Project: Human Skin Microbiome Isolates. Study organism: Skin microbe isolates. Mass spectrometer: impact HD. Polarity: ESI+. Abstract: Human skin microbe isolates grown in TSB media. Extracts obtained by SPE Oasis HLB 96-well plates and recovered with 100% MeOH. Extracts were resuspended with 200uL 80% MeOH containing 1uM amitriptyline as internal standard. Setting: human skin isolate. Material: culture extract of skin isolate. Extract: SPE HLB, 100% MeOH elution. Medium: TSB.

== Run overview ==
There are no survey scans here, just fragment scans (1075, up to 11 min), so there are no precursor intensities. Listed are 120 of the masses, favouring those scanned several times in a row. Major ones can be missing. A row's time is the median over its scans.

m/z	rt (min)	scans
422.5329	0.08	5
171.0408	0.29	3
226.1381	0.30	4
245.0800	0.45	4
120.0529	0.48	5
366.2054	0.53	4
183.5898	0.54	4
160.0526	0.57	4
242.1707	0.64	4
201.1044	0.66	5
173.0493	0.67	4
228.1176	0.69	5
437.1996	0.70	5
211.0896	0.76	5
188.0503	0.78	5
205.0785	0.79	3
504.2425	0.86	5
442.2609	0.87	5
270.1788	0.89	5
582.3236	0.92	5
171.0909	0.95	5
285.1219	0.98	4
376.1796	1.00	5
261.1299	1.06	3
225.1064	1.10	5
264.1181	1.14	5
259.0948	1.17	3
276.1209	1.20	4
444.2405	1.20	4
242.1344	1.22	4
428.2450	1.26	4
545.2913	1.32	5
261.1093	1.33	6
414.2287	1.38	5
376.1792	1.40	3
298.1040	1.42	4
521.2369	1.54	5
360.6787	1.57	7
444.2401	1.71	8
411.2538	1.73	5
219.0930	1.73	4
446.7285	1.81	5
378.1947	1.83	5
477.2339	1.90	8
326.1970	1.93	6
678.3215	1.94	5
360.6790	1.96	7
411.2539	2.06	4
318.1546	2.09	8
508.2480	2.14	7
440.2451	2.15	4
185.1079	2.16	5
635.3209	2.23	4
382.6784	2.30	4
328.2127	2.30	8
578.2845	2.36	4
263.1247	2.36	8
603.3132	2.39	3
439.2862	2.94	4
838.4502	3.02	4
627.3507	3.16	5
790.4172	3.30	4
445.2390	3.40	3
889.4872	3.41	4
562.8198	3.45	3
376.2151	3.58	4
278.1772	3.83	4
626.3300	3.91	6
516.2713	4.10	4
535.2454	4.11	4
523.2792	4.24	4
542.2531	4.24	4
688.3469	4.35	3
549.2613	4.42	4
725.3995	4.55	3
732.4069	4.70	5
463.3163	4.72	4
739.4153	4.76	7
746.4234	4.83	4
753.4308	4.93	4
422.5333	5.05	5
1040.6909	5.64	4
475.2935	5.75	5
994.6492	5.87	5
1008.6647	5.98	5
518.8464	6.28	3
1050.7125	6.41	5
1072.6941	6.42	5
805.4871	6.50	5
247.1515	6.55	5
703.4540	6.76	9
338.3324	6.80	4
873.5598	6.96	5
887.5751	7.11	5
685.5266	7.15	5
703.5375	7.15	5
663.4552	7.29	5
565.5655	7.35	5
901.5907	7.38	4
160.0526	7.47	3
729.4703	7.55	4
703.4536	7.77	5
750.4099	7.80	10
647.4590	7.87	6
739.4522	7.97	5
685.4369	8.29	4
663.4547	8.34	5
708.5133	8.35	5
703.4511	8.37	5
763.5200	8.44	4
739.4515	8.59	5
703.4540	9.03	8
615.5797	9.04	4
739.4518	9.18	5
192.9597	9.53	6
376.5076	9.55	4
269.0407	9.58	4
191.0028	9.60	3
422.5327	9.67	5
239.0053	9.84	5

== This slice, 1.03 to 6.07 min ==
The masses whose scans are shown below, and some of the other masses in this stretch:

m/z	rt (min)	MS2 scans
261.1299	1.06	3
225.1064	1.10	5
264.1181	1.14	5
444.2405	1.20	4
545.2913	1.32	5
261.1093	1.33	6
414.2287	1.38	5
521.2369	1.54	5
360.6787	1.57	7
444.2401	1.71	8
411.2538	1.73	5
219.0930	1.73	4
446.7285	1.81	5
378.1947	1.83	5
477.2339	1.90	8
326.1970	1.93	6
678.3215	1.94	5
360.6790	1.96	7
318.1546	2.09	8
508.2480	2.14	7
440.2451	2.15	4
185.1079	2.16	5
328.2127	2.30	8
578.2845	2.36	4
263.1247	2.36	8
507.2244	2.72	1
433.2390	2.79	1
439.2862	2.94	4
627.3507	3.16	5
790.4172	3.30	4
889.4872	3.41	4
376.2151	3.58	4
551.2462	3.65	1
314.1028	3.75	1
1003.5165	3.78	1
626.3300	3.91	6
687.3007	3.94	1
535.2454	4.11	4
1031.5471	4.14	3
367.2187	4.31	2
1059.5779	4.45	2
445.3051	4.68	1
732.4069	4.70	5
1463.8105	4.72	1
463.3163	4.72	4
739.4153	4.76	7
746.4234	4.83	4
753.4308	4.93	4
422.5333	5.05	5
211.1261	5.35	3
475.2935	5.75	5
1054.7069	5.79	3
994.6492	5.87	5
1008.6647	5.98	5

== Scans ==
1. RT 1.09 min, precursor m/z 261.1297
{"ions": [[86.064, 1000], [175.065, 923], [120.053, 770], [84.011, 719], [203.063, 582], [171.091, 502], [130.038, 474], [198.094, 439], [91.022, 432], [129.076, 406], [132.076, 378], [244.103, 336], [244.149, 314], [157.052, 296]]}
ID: Losses from the precursor: NH3 to 244.103. Formula: undetermined. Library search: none.

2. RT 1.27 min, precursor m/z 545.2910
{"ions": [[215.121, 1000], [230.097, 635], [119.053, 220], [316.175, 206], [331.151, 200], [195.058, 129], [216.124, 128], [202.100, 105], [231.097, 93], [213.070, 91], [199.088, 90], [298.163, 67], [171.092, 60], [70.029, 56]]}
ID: Fragments with one fitting formula: 171.092 C11H11N2+, 70.029 C3H4NO+. Formula: undetermined. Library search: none.

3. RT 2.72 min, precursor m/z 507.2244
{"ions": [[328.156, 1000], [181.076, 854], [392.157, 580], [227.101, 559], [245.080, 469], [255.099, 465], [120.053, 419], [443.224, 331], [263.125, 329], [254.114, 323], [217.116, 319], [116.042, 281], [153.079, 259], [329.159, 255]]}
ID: Formula: undetermined. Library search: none.

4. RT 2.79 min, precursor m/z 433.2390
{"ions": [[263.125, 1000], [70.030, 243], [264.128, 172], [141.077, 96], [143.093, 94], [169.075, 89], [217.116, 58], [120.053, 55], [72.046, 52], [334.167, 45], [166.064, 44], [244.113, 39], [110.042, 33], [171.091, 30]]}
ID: Fragments with one fitting formula: 143.093 C5H11N4O+, 141.077 C5H9N4O+. Formula: undetermined. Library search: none.

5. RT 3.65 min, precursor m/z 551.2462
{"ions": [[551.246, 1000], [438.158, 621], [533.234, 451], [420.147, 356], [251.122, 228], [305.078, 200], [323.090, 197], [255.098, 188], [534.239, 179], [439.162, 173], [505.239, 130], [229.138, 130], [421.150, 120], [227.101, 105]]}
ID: Losses from the precursor: H2O to 533.234, CH2O2 to 505.239. Formula: undetermined. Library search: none.

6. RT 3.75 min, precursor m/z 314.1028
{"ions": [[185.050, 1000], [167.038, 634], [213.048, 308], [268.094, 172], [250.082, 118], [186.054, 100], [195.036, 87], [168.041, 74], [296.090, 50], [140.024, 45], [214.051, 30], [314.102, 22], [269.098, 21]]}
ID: Tentative composition C17H16NO5+. The call may need more than this one scan. Much of the strong signal is not assigned to this ion.

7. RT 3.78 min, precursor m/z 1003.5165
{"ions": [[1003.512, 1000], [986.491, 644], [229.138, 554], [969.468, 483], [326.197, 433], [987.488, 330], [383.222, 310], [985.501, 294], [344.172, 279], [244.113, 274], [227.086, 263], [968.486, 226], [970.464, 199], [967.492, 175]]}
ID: Losses from the precursor: 2 H2O to 967.492. Formula: undetermined. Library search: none.

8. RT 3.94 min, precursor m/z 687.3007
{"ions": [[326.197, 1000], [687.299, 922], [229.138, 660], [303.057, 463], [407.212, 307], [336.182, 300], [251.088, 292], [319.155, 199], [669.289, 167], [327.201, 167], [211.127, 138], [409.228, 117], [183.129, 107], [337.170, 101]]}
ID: Tentative composition C34H48NaO13+. This scan alone may not settle the call.

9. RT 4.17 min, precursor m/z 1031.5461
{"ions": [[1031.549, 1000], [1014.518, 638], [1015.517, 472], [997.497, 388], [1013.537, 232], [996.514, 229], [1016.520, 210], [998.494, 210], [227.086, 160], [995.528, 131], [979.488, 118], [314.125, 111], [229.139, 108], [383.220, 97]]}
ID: Tentative composition C54H71N12O9+. Another ion of the same compound would help confirm this.
Peak formulas, by exact mass:
- 1031.549 C54H71N12O9+ (precursor)
- 1015.517 C53H67N12O9+ (CH4 lost)
- 1014.518 C54H68N11O9+ (NH3 lost)
- 1013.537 C54H69N12O8+ (H2O lost)
- 995.528 C54H67N12O7+ (2 H2O lost)
- 314.125 C15H16N5O3+

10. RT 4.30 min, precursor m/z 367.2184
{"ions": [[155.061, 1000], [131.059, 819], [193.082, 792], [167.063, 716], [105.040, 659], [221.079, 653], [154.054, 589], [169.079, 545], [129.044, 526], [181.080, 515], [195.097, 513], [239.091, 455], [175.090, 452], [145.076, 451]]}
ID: Fragments with one fitting formula: 145.076 C9H9N2+. Formula: undetermined. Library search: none.

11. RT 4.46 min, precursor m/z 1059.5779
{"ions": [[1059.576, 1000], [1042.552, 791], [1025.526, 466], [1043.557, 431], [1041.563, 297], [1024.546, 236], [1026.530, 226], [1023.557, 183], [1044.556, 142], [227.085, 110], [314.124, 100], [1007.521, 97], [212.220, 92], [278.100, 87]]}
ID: Losses from the precursor: H2O to 1041.563, 2 H2O to 1023.557. Formula: undetermined. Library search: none.

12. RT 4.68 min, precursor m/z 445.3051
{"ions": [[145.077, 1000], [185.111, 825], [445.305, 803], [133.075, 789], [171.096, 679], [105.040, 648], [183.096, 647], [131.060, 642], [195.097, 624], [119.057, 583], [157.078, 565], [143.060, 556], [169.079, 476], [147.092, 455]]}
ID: Fragments with one fitting formula: 147.092 C9H11N2+, 143.060 C9H7N2+. Formula: undetermined. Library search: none.

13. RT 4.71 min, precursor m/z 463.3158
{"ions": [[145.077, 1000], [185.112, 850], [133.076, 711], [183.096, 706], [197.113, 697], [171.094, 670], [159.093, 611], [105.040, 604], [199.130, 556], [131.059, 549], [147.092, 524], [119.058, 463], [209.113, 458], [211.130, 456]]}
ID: Fragments with one fitting formula: 147.092 C9H11N2+, 133.076 C8H9N2+. Formula: undetermined. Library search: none.

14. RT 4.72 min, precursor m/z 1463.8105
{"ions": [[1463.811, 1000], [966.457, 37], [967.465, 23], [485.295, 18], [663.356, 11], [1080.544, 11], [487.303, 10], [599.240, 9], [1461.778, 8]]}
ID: [M+H]+ of C72H110N12O20; a weak lead is Plipistatin, CCCCCCCCCCCCCC(O)CC(=O)NC(CCC(=O)O)C(=O)NC(CCCN)C(=O)NC1Cc2ccc(cc2)OC(=O)C(C(C)CC)NC(=O)C(Cc2ccc(O)cc2)NC(=O)C(CCC(N)=O)NC(=O)C2CCCN2C(=O)C(C)NC(=O)C(CCC(=O)O)NC(=O)C(C(C)O)NC1=O or something close to it.

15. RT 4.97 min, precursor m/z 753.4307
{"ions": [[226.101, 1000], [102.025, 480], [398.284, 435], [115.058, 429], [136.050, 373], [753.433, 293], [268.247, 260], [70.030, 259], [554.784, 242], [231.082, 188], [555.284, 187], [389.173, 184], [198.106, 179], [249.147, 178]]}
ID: Fragments with one fitting formula: 136.050 C6H6N3O+. Formula: undetermined. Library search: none.

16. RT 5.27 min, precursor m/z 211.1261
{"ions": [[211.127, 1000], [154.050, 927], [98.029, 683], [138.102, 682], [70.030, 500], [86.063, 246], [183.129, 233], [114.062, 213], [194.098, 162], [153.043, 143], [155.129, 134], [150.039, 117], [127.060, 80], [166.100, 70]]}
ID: Formula: undetermined. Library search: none.

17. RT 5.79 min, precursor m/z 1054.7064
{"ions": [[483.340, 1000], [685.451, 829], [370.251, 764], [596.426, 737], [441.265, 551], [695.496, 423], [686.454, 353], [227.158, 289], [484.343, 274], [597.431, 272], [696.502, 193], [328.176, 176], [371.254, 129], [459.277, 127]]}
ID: Formula: undetermined. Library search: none. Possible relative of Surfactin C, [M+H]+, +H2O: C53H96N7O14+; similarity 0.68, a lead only.

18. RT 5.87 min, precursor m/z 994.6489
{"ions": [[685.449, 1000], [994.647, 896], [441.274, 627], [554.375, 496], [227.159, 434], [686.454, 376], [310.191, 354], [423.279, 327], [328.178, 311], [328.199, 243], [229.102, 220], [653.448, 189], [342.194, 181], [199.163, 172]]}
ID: Formula: undetermined. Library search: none. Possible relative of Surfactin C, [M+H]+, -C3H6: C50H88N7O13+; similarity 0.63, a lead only.

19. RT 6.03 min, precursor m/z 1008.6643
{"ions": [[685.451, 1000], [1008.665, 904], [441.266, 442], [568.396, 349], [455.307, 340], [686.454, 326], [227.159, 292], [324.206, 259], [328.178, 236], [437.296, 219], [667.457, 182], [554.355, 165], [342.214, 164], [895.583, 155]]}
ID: Formula: undetermined. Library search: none. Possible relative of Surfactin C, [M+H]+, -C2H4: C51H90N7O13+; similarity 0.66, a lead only.

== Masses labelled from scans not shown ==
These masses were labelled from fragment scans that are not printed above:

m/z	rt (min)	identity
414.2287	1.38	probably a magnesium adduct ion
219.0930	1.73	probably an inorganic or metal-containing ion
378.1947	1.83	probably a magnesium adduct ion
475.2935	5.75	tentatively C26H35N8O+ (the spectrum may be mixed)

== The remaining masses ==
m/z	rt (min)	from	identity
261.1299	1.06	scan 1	not assigned
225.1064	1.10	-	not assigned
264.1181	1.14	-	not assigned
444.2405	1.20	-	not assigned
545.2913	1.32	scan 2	not assigned
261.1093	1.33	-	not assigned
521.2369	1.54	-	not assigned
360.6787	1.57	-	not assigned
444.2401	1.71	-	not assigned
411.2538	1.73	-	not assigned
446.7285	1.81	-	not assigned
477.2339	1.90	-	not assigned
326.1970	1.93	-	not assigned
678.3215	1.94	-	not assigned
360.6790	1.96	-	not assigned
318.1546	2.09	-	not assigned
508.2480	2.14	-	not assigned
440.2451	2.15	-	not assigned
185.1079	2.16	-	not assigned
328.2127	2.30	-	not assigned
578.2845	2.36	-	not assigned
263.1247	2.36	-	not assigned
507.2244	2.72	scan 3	not assigned
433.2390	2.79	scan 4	not assigned
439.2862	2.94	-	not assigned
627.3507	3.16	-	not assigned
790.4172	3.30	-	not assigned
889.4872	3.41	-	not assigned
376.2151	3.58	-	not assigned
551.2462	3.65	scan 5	not assigned
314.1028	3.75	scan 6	tentatively C17H16NO5+ (the spectrum may be mixed)
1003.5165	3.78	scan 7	not assigned
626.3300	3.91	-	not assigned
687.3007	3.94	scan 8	tentatively C34H48NaO13+
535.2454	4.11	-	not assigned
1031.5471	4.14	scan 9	tentatively C54H71N12O9+
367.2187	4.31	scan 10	not assigned
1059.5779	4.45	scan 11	not assigned
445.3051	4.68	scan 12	not assigned
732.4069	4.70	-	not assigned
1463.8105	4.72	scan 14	tentatively Plipistatin or an isomer, C72H110N12O20 [M+H]+
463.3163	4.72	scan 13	not assigned
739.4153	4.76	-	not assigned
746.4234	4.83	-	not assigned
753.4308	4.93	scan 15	not assigned
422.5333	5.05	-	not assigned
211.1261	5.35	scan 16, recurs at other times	not assigned (perhaps background, or a peak's tail)
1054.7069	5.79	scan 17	not assigned
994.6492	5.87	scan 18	not assigned
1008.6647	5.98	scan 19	not assigned